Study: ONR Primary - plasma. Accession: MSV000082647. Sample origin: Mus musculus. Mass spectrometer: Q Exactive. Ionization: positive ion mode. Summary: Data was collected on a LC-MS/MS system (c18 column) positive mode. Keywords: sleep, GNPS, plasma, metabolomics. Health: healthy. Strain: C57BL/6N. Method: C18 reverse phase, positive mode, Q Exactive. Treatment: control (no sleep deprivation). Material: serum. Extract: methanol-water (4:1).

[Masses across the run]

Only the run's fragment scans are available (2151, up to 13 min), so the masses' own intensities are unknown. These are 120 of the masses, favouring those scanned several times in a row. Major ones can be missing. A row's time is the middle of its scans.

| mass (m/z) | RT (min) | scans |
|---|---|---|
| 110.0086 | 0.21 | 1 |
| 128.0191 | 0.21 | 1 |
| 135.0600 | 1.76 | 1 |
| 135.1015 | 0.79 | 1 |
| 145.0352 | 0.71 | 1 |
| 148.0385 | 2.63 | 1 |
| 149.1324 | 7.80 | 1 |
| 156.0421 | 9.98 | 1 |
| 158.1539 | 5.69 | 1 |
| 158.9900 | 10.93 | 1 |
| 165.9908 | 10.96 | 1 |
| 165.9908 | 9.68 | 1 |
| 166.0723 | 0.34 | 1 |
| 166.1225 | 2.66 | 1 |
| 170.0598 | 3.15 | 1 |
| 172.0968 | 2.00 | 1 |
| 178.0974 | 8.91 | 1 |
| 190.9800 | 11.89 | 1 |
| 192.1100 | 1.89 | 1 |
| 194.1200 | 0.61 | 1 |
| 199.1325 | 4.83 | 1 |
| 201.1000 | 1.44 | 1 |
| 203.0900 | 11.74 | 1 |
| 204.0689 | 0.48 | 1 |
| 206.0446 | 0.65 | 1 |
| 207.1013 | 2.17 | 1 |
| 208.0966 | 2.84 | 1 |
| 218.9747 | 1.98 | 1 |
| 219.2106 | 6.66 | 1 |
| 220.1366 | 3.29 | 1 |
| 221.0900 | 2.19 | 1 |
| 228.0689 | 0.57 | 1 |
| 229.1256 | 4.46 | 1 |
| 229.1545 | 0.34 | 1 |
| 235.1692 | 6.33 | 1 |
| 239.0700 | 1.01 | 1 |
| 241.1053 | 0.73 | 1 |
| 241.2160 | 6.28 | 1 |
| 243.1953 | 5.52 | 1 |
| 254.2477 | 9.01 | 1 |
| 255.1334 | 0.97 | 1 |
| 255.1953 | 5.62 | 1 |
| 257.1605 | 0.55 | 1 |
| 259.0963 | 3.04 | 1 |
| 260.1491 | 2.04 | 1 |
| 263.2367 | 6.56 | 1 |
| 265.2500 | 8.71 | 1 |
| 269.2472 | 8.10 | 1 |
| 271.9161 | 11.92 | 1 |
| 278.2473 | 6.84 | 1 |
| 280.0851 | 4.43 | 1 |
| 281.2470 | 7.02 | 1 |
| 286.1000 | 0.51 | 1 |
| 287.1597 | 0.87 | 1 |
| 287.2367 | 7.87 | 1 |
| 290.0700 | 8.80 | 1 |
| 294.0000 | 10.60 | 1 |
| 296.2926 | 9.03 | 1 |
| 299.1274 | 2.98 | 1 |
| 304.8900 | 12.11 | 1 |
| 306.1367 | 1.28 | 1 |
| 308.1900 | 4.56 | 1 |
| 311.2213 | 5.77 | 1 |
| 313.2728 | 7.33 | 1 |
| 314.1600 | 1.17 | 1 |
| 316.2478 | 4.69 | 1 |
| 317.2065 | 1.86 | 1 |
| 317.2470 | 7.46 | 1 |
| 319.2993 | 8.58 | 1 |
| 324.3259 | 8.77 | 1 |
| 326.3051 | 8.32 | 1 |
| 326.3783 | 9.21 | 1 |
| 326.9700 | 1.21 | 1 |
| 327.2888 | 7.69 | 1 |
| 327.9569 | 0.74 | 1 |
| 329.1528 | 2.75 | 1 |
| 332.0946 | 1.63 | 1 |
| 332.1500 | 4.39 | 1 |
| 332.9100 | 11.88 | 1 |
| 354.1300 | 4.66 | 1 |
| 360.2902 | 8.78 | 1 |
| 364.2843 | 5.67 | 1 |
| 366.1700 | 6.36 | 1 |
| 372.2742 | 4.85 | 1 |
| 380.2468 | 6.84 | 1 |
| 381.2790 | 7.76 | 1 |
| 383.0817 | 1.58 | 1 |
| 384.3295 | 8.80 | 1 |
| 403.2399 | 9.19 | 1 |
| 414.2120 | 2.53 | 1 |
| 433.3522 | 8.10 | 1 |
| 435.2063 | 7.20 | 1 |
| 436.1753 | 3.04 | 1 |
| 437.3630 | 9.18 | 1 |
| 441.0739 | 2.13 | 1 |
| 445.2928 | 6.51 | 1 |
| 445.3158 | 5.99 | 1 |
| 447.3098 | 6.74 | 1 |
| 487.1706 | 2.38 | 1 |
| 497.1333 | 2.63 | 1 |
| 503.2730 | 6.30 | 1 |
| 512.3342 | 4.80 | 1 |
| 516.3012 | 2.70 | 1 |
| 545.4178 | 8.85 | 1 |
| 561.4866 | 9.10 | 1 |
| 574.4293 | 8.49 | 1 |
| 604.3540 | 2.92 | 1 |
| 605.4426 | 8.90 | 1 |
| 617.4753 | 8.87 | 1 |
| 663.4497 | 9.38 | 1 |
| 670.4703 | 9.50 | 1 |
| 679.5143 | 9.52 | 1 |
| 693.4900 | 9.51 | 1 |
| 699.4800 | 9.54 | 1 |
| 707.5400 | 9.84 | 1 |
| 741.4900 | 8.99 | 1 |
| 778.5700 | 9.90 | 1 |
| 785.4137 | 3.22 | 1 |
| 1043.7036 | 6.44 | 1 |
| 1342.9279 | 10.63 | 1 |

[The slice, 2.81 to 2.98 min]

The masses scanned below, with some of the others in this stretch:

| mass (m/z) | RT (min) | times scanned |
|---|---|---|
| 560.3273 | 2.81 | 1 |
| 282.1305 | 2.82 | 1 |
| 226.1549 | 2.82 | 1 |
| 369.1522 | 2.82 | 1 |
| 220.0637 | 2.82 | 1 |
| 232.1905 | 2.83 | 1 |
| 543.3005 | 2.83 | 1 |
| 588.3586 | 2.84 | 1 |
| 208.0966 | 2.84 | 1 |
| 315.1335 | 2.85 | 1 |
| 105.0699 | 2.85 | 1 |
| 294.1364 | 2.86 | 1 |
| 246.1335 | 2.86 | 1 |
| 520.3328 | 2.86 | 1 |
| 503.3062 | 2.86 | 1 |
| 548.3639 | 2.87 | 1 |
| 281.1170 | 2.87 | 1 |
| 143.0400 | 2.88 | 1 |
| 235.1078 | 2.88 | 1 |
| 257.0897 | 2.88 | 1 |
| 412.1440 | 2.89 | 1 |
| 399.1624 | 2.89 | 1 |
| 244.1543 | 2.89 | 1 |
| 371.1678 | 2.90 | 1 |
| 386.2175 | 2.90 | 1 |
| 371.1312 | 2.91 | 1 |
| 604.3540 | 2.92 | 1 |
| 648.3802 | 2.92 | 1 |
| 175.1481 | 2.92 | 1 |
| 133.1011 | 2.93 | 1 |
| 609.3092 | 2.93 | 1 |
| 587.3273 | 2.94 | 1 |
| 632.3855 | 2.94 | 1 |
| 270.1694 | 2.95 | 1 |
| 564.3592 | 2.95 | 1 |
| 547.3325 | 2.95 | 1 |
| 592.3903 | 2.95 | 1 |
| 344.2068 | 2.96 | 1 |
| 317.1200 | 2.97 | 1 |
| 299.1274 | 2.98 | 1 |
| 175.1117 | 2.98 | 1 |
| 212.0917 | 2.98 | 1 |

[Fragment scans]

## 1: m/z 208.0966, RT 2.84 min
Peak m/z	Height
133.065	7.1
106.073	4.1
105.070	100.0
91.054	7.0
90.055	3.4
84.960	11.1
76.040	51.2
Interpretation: Level 2: Phenylpropionylglycine | C11H13NO3 | [M+H]+ | O=C(O)CNC(=O)CCc1ccccc1.
Peaks: m/z 76.040 C2H6NO2+ loss of C9H8O | m/z 91.054 C7H7+ benzyl/tropylium | m/z 105.070 C8H9+ from *CCc1ccccc1 | m/z 133.065 C9H9O+ from *C(=O)CCc1ccccc1

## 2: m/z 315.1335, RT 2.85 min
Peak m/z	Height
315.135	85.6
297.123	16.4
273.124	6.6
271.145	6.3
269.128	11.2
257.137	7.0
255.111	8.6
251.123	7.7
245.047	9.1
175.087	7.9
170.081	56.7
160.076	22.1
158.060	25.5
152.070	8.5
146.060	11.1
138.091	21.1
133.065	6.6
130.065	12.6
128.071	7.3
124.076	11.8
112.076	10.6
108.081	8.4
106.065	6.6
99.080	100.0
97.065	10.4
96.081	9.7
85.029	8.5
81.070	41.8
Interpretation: Ion C17H19N2O4+, likely [M+H]+ of C17H18N2O4; structure open.
Peaks: m/z 81.070 C6H9+ | m/z 85.029 C4H5O2+ | m/z 96.081 C6H10N+ | m/z 97.065 C6H9O+ | m/z 99.080 C6H11O+ | m/z 106.065 C7H8N+ | m/z 108.081 C7H10N+ | m/z 112.076 C6H10NO+ | m/z 124.076 C7H10NO+ loss of C10H9NO3 | m/z 128.071 C6H10NO2+ loss of C11H9NO2 | m/z 130.065 C9H8N+ loss of C8H11NO4 | m/z 133.065 C9H9O+ loss of C8H10N2O3 | m/z 138.091 C8H12NO+ loss of C9H7NO3 | m/z 146.060 C9H8NO+ loss of C8H11NO3 | m/z 152.070 C8H10NO2+ loss of C9H9NO2 | m/z 158.060 C10H8NO+ loss of C7H11NO3 | m/z 160.076 C10H10NO+ loss of C7H9NO3 | m/z 170.081 C8H12NO3+ loss of C9H7NO | m/z 175.087 C10H11N2O+ loss of C7H8O3 | m/z 269.128 C16H17N2O2+ loss of CH2O2 | m/z 271.145 C16H19N2O2+ loss of CO2 | m/z 273.124 C15H17N2O3+ loss of C2H2O | m/z 297.123 C17H17N2O3+ loss of H2O | m/z 315.135 C17H19N2O4+ precursor

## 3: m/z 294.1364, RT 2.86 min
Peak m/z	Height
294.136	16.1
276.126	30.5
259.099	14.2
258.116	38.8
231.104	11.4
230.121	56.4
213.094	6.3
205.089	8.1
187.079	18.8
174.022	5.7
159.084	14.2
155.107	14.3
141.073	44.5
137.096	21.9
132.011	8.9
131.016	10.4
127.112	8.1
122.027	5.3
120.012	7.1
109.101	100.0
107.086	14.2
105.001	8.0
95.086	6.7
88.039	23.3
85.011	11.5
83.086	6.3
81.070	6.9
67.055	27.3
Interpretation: Ion C12H24NO5S+, likely [M+H]+ of C12H23NO5S; structure open. Likely class: Carboxylic acids and derivatives.
Peaks: m/z 67.055 C5H7+ | m/z 81.070 C6H9+ | m/z 83.086 C6H11+ | m/z 85.011 C4H5S+ | m/z 88.039 C3H6NO2+ | m/z 95.086 C7H11+ loss of C5H13NO5S | m/z 105.001 C3H5O2S+ loss of C9H19NO3 | m/z 107.086 C8H11+ | m/z 109.101 C8H13+ loss of C4H11NO5S | m/z 120.012 C3H6NO2S+ loss of C9H18O3 | m/z 122.027 C3H8NO2S+ loss of C9H16O3 | m/z 127.112 C8H15O+ loss of C4H9NO4S | m/z 131.016 C5H7O2S+ loss of C7H17NO3 | m/z 132.011 C4H6NO2S+ loss of C8H18O3 | m/z 137.096 C9H13O+ | m/z 141.073 C8H13S+ loss of C4H11NO5 | m/z 155.107 C9H15O2+ loss of C3H9NO3S | m/z 159.084 C8H15OS+ loss of C4H9NO4 | m/z 187.079 C9H15O2S+ loss of C3H9NO3 | m/z 205.089 C9H17O3S+ loss of C3H7NO2 | m/z 213.094 C11H17O2S+ | m/z 230.121 C11H20NO2S+ loss of CH2O2 + H2O | m/z 231.104 C11H19O3S+ loss of CH5NO2 | m/z 258.116 C12H20NO3S+ loss of 2 H2O | m/z 276.126 C12H22NO4S+ loss of H2O | m/z 294.136 C12H24NO5S+ precursor

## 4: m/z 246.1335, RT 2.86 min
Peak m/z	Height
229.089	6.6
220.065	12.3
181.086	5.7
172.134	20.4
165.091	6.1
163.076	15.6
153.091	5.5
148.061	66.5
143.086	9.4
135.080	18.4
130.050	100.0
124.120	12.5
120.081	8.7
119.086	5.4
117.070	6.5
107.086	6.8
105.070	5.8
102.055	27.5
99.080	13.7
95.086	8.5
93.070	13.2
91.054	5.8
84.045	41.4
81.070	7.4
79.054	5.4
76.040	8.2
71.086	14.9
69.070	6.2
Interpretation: Ion C11H20NO5+, likely [M+H]+ of C11H19NO5; structure open. Likely class: Carboxylic acids and derivatives.
Peaks: m/z 69.070 C5H9+ loss of C6H11NO5 | m/z 71.086 C5H11+ loss of C6H9NO5 | m/z 76.040 C2H6NO2+ loss of C9H14O3 | m/z 79.054 C6H7+ loss of C5H13NO5 | m/z 81.070 C6H9+ loss of C5H11NO5 | m/z 84.045 C4H6NO+ loss of C7H14O4 | m/z 91.054 C7H7+ | m/z 93.070 C7H9+ loss of C4H11NO5 | m/z 95.086 C7H11+ loss of C4H9NO5 | m/z 99.080 C6H11O+ loss of C5H9NO4 | m/z 102.055 C4H8NO2+ loss of C7H12O3 | m/z 105.070 C8H9+ | m/z 107.086 C8H11+ loss of C3H9NO5 | m/z 117.070 C9H9+ | m/z 119.086 C9H11+ | m/z 120.081 C8H10N+ | m/z 130.050 C5H8NO3+ loss of C6H12O2 | m/z 135.080 C9H11O+ | m/z 148.061 C5H10NO4+ loss of C6H10O | m/z 153.091 C9H13O2+ loss of C2H7NO3 | m/z 163.076 C10H11O2+ | m/z 165.091 C10H13O2+ | m/z 172.134 C9H18NO2+ loss of C2H2O3 | m/z 181.086 C10H13O3+
Chance of each structure for C11H19NO5 [M+H]+: Glu-C6:0, CCCCCC(=O)NC(CCC(=O)O)C(=O)O, p=15% | not listed, p=85%

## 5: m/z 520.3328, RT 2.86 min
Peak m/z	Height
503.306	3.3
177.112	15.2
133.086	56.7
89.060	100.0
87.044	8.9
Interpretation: Neutral formula C22H46O12 ([M+NH4]+); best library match undecaethylene glycol, SMILES OCCOCCOCCOCCOCCOCCOCCOCCOCCOCCOCCO. Compound class: Organooxygen compounds.
Peaks: m/z 87.044 C4H7O2+ | m/z 89.060 C4H9O2+ from *CCOCCO | m/z 133.086 C6H13O3+ from *CCOCCOCCO | m/z 177.112 C8H17O4+ from *CCOCCOCCOCCO | m/z 503.306 C22H47O12+ loss of NH3

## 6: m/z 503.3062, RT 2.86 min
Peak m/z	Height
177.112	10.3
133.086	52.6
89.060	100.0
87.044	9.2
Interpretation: Appears at about the same time as scan 5, and together they fit one molecule, C22H46O12, as [M+NH4]+ there and [M+H]+ here. undecaethylene glycol, C22H46O12, [M+H]+, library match (level 2). SMILES OCCOCCOCCOCCOCCOCCOCCOCCOCCOCCOCCO.
Peaks: m/z 87.044 C4H7O2+ | m/z 89.060 C4H9O2+ from *CCOCCO | m/z 133.086 C6H13O3+ from *CCOCCOCCO | m/z 177.112 C8H17O4+ from *CCOCCOCCOCCO

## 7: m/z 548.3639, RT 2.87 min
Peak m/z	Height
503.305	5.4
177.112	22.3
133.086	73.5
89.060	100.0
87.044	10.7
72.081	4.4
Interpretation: Ion C24H54NO12+, likely [M+NH4]+ of C24H50O12; structure open. Likely class: Organooxygen compounds.
Peaks: m/z 87.044 C4H7O2+ | m/z 89.060 C4H9O2+ | m/z 133.086 C6H13O3+ | m/z 177.112 C8H17O4+ | m/z 503.305 C22H47O12+ loss of C2H7N
Chance of each structure for C24H50O12 [M+NH4]+: CCOCCOCCOCCOCCOCCOCCOCCOCCOCCOCCOCCO (in silico), p=13% | not listed, p=87%

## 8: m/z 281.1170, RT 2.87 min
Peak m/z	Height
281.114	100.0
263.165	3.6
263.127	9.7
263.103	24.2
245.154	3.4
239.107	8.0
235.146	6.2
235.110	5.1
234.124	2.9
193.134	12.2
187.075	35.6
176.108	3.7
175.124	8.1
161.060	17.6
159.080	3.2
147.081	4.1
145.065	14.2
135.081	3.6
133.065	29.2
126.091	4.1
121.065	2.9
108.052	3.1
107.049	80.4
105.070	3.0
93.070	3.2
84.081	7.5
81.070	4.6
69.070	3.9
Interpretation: Ranked ion formulas (unconfirmed): C18H17O3+ 0.95. If C18H17O3+: assigned product ions: 239.107 C16H15O2+, 187.075 C12H11O2+, 161.060 C10H9O2+, 147.081 C10H11O+, 145.065 C10H9O+, 135.081 C9H11O+, 133.065 C9H9O+, 107.049 C7H7O+, 81.070 C6H9+, 69.070 C5H9+.

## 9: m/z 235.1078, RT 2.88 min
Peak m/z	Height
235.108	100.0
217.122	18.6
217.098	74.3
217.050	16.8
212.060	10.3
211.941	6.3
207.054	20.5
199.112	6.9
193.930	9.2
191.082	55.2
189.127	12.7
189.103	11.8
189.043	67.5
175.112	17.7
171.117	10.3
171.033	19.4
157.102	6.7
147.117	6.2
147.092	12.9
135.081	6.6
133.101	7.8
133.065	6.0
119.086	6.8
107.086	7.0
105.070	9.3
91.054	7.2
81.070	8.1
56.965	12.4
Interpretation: Best ion formula, uncertain: C12H15N2O3+. This spectrum alone may not be enough to confirm it.

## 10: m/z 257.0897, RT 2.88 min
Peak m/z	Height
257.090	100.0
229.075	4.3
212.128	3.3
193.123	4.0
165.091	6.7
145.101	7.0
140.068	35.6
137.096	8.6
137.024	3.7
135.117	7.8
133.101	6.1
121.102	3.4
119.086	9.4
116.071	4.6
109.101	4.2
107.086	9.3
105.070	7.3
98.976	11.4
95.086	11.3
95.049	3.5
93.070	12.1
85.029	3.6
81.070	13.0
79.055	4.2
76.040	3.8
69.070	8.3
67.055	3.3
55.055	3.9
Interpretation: Neutral losses: C2H8NO4P to 116.071. Low-mass fragments fit 137.096 C9H13O+, 133.101 C10H13+, 121.102 C9H13+, 119.086 C9H11+, 116.071 C5H10NO2+, 109.101 C8H13+, 107.086 C8H11+, 105.070 C8H9+, 95.086 C7H11+, 95.049 C6H7O+, 93.070 C7H9+, 85.029 C4H5O2+, 81.070 C6H9+, 79.055 C6H7+, 76.040 C2H6NO2+, 69.070 C5H9+, 67.055 C5H7+, 55.055 C4H7+.

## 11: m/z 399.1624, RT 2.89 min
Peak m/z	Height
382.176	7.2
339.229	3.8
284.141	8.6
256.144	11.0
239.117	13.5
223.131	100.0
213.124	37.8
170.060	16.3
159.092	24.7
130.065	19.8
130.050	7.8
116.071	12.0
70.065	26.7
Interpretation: Neutral losses: C6H8O6 to 223.131. Low-mass fragments fit 159.092 C10H11N2+, 130.065 C9H8N+, 130.050 C5H8NO3+, 116.071 C5H10NO2+, 70.065 C4H8N+. Often a marker: 159.092 (tryptophan immonium), 130.065 (indole methylene), 70.065 (proline immonium); isomers are possible. Ranked ion formulas (unconfirmed): C15H23N6O7+ 0.10.

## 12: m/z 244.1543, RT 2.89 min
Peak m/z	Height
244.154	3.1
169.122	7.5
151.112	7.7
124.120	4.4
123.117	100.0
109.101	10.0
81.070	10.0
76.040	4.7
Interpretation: The ion is C12H22NO4+.
Peaks: m/z 76.040 C2H6NO2+ loss of C10H16O2 | m/z 81.070 C6H9+ loss of C6H13NO4 | m/z 109.101 C8H13+ loss of C4H9NO4 | m/z 123.117 C9H15+ loss of C3H7NO4 | m/z 151.112 C10H15O+ loss of C2H7NO3 | m/z 169.122 C10H17O2+ loss of C2H5NO2 | m/z 244.154 C12H22NO4+ precursor

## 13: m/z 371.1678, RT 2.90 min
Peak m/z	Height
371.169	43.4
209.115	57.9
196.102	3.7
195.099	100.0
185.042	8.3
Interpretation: Neutral losses: C6H10O5 to 209.115. Ranked ion formulas (unconfirmed): C16H28NaO8+ 0.34.

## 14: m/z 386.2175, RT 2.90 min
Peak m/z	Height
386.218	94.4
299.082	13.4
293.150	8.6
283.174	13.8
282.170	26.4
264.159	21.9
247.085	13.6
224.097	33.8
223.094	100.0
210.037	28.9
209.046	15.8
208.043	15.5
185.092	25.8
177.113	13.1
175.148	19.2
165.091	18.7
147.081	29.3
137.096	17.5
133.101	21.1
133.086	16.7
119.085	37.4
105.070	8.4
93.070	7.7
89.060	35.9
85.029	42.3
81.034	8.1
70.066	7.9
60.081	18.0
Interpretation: Low-mass fragments fit 165.091 C10H13O2+, 137.096 C9H13O+, 133.101 C10H13+, 133.086 C6H13O3+, 119.085 C9H11+, 105.070 C8H9+, 93.070 C7H9+, 89.060 C4H9O2+, 85.029 C4H5O2+, 81.034 C5H5O+, 70.066 C4H8N+, 60.081 C3H10N+. Often a marker: 133.086 (polyethylene glycol unit), 89.060 (polyethylene glycol unit), 85.029 (the acylcarnitine marker); isomers are possible.

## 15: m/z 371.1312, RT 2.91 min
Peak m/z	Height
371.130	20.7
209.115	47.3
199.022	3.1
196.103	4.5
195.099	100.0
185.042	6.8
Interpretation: Best ion formula, uncertain: C15H24NaO9+.
Peaks: m/z 185.042 C6H10NaO5+ loss of C9H14O4 | m/z 195.099 C9H16NaO3+ loss of C6H8O6 | m/z 209.115 C10H18NaO3+ loss of C5H6O6 | m/z 371.130 C15H24NaO9+ precursor

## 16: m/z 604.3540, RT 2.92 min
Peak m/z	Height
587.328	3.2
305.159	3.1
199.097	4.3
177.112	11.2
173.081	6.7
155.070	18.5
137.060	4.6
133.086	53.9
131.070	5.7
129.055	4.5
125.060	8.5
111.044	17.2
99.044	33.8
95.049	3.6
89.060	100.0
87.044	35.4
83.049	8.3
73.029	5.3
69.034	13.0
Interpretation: Ion C26H54NO14+, likely [M+NH4]+ of C26H50O14; structure open.
Peaks: m/z 69.034 C4H5O+ | m/z 73.029 C3H5O2+ | m/z 83.049 C5H7O+ | m/z 87.044 C4H7O2+ | m/z 89.060 C4H9O2+ | m/z 99.044 C5H7O2+ | m/z 111.044 C6H7O2+ | m/z 125.060 C7H9O2+ | m/z 129.055 C6H9O3+ | m/z 131.070 C6H11O3+ | m/z 133.086 C6H13O3+ | m/z 137.060 C8H9O2+ | m/z 155.070 C8H11O3+ | m/z 173.081 C8H13O4+ | m/z 177.112 C8H17O4+ | m/z 199.097 C10H15O4+

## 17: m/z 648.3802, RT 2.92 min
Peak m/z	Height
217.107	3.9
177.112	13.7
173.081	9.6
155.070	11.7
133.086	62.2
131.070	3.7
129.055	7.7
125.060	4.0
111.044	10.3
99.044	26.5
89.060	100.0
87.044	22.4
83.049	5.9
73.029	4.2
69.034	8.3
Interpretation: Ion C28H58NO15+, likely [M+NH4]+ of C28H54O15; structure open.
Peaks: m/z 69.034 C4H5O+ | m/z 73.029 C3H5O2+ | m/z 83.049 C5H7O+ | m/z 87.044 C4H7O2+ | m/z 89.060 C4H9O2+ | m/z 99.044 C5H7O2+ | m/z 111.044 C6H7O2+ | m/z 129.055 C6H9O3+ | m/z 133.086 C6H13O3+ | m/z 155.070 C8H11O3+ | m/z 173.081 C8H13O4+ | m/z 177.112 C8H17O4+
Chance of each structure for C28H54O15 [M+NH4]+: OCCOCCOCCOCCOCCOCCOC1COC2C(OCCOCCOCCOCCOCCO)COC12 (in silico), p=14% | not listed, p=86%

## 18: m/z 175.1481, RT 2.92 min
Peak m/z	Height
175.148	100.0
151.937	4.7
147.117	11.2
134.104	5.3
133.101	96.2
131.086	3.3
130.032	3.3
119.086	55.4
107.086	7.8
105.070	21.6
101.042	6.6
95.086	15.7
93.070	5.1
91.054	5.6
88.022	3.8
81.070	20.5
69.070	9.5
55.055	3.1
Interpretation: The ion is C13H19+.
Peaks: m/z 69.070 C5H9+ loss of C8H10 | m/z 81.070 C6H9+ loss of C7H10 | m/z 91.054 C7H7+ loss of C6H12 | m/z 93.070 C7H9+ loss of C6H10 | m/z 95.086 C7H11+ loss of C6H8 | m/z 105.070 C8H9+ loss of C5H10 | m/z 107.086 C8H11+ loss of C5H8 | m/z 119.086 C9H11+ loss of C4H8 | m/z 133.101 C10H13+ loss of C3H6 | m/z 147.117 C11H15+ loss of C2H4 | m/z 175.148 C13H19+ precursor
Chance of each structure for C13H20O [M+H-H2O]+: 2,5,5-trimethyl-1,3,6,7-tetrahydronaphthalen-2-ol, CC1(O)CC=C2C(=CCCC2(C)C)C1, p=12% | CC1=CC2=CC(O)CC(C)(C)C2CC1 (in silico), p=3% | not listed, p=85%

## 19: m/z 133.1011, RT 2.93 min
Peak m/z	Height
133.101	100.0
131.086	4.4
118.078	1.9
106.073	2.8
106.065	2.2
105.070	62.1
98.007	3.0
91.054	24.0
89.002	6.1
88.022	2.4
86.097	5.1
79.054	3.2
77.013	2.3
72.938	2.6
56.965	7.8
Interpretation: The ion is C10H13+.
Peaks: m/z 79.054 C6H7+ loss of C4H6 | m/z 91.054 C7H7+ loss of C3H6 | m/z 105.070 C8H9+ loss of C2H4 | m/z 133.101 C10H13+ precursor

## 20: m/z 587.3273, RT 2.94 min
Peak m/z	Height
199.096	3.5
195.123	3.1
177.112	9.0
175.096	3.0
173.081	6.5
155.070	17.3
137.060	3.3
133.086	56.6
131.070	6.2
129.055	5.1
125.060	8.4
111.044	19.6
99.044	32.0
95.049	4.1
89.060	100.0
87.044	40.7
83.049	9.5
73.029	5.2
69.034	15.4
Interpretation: Comes out with scan 16, and the two masses fit one molecule, C26H50O14, as [M+NH4]+ there and [M+H]+ here. The ion is then C26H51O14+.
Peaks: m/z 69.034 C4H5O+ | m/z 73.029 C3H5O2+ | m/z 83.049 C5H7O+ | m/z 87.044 C4H7O2+ | m/z 89.060 C4H9O2+ | m/z 95.049 C6H7O+ | m/z 99.044 C5H7O2+ | m/z 111.044 C6H7O2+ | m/z 125.060 C7H9O2+ | m/z 129.055 C6H9O3+ | m/z 131.070 C6H11O3+ | m/z 133.086 C6H13O3+ | m/z 155.070 C8H11O3+ | m/z 173.081 C8H13O4+ | m/z 177.112 C8H17O4+

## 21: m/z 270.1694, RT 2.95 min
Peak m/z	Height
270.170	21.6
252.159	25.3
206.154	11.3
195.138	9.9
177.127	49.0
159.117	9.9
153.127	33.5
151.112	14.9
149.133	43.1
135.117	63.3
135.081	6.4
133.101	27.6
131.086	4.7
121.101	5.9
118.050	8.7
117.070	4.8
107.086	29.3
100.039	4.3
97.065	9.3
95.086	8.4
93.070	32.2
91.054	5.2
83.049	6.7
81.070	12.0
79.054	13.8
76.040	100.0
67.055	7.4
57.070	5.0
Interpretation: Ion C14H24NO4+, likely [M+H]+ of C14H23NO4; structure open. Likely class: Carboxylic acids and derivatives.
Peaks: m/z 57.070 C4H9+ | m/z 67.055 C5H7+ | m/z 76.040 C2H6NO2+ loss of C12H18O2 | m/z 79.054 C6H7+ loss of C8H17NO4 | m/z 81.070 C6H9+ loss of C8H15NO4 | m/z 83.049 C5H7O+ loss of C9H17NO3 | m/z 91.054 C7H7+ loss of C7H17NO4 | m/z 93.070 C7H9+ loss of C7H15NO4 | m/z 95.086 C7H11+ loss of C7H13NO4 | m/z 97.065 C6H9O+ loss of C8H15NO3 | m/z 100.039 C4H6NO2+ loss of C10H18O2 | m/z 107.086 C8H11+ loss of C6H13NO4 | m/z 117.070 C9H9+ | m/z 118.050 C4H8NO3+ loss of C10H16O | m/z 121.101 C9H13+ loss of C5H11NO4 | m/z 131.086 C10H11+ | m/z 133.101 C10H13+ loss of C4H11NO4 | m/z 135.081 C9H11O+ loss of C5H13NO3 | m/z 135.117 C10H15+ loss of C4H9NO4 | m/z 149.133 C11H17+ loss of C3H7NO4 | m/z 151.112 C10H15O+ loss of C4H9NO3 | m/z 153.127 C10H17O+ loss of C4H7NO3 | m/z 159.117 C12H15+ | m/z 177.127 C12H17O+ loss of C2H7NO3 | m/z 195.138 C12H19O2+ loss of C2H5NO2 | m/z 206.154 C13H20NO+ loss of CH2O2 + H2O | m/z 252.159 C14H22NO3+ loss of H2O | m/z 270.170 C14H24NO4+ precursor
Chance of each structure for C14H23NO4 [M+H]+: CCCCCC1C(=O)CCC1CC(=O)NCC(=O)O (in silico), p=12% | not listed, p=88%

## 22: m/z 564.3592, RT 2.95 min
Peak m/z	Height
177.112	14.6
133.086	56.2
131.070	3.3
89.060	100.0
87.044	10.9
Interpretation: Neutral formula C24H50O13 ([M+NH4]+); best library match dodecaethylene glycol, SMILES OCCOCCOCCOCCOCCOCCOCCOCCOCCOCCOCCOCCO.
Peaks: m/z 87.044 C4H7O2+ | m/z 89.060 C4H9O2+ from *CCOCCO | m/z 131.070 C6H11O3+ | m/z 133.086 C6H13O3+ from *CCOCCOCCO | m/z 177.112 C8H17O4+ from *CCOCCOCCOCCO

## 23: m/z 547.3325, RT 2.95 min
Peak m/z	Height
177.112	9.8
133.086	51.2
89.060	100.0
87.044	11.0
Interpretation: Appears at about the same time as scan 22, and the two masses fit one molecule, C24H50O13, as [M+NH4]+ there and [M+H]+ here. Likely dodecaethylene glycol, OCCOCCOCCOCCOCCOCCOCCOCCOCCOCCOCCOCCO (C24H50O13, [M+H]+). Likely class: Organooxygen compounds.
Peaks: m/z 87.044 C4H7O2+ | m/z 89.060 C4H9O2+ from *CCOCCO | m/z 133.086 C6H13O3+ from *CCOCCOCCO | m/z 177.112 C8H17O4+ from *CCOCCOCCOCCO
Chance of each structure for C24H50O13 [M+H]+: dodecaethylene glycol, OCCOCCOCCOCCOCCOCCOCCOCCOCCOCCOCCOCCO, p=84% | not listed, p=16%

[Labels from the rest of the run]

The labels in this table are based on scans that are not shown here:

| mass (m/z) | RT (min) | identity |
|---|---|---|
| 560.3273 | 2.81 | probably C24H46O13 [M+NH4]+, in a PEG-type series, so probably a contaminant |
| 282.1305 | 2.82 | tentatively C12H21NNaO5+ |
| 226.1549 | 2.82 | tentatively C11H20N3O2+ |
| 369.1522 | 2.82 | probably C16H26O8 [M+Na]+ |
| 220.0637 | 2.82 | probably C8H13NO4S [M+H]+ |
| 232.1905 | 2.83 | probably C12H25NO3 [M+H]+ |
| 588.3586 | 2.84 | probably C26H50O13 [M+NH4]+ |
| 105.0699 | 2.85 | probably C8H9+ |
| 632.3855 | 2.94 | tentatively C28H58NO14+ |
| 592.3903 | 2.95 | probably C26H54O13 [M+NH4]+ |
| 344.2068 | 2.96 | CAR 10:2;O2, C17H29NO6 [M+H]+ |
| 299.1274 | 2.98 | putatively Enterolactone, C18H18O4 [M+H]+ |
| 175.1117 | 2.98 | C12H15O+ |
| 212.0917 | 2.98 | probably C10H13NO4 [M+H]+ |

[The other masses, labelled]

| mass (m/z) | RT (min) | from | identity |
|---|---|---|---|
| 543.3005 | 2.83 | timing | probably [M+H]+ of the molecule that gives 560.3273 (C24H46O13), in a PEG-type series, so probably a contaminant |
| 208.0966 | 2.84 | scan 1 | putatively Phenylpropionylglycine, C11H13NO3 [M+H]+ |
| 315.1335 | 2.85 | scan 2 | probably C17H18N2O4 [M+H]+ |
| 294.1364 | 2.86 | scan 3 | probably C12H23NO5S [M+H]+ |
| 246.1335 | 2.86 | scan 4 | probably C11H19NO5 [M+H]+ |
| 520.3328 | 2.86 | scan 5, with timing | probably [M+NH4]+ of the molecule that gives 503.3062 (putatively undecaethylene glycol), usually a lab contaminant |
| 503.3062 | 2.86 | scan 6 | putatively undecaethylene glycol, C22H46O12 [M+H]+, usually a lab contaminant |
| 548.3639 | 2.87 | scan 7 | probably C24H50O12 [M+NH4]+ |
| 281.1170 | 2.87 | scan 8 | not assigned |
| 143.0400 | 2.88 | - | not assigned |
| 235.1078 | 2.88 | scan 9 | tentatively C12H15N2O3+ |
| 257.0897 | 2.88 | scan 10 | not assigned |
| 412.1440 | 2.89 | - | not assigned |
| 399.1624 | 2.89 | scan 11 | not assigned |
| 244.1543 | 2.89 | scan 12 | C12H22NO4+ |
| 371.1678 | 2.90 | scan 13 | not assigned |
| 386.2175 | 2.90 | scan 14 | not assigned |
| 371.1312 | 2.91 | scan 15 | tentatively C15H24NaO9+ |
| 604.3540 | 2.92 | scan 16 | probably C26H50O14 [M+NH4]+, in a PEG-type series, so probably a contaminant |
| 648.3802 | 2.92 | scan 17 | probably C28H54O15 [M+NH4]+, in a PEG-type series, so probably a contaminant |
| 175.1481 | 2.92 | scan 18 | C13H19+ |
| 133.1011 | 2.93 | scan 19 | C10H13+ |
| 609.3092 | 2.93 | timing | probably [M+Na]+ of the molecule that gives 604.3540 (C26H50O14), in a PEG-type series, so probably a contaminant |
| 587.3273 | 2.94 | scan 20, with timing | probably [M+H]+ of the molecule that gives 604.3540 (C26H50O14), in a PEG-type series, so probably a contaminant |
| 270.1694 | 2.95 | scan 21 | probably C14H23NO4 [M+H]+ |
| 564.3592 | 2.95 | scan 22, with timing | probably [M+NH4]+ of the molecule that gives 547.3325 (likely dodecaethylene glycol), usually a lab contaminant |
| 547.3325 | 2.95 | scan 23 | likely dodecaethylene glycol, C24H50O13 [M+H]+, usually a lab contaminant |
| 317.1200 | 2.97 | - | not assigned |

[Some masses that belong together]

- At 2.81 min, 2 masses probably come from one molecule, C24H46O13, in a PEG-type series, so probably a contaminant: 560.3273 [M+NH4]+ and 543.3005 [M+H]+.
- At 2.86 min, 2 masses probably come from one molecule, putatively undecaethylene glycol (C22H46O12), usually a lab contaminant: 503.3062 [M+H]+ and 520.3328 [M+NH4]+.
- At 2.92 min, 3 masses probably come from one molecule, C26H50O14, in a PEG-type series, so probably a contaminant: 604.3540 [M+NH4]+, 587.3273 [M+H]+ and 609.3092 [M+Na]+.
- At 2.95 min, 2 masses probably come from one molecule, likely dodecaethylene glycol (C24H50O13), usually a lab contaminant: 547.3325 [M+H]+ and 564.3592 [M+NH4]+.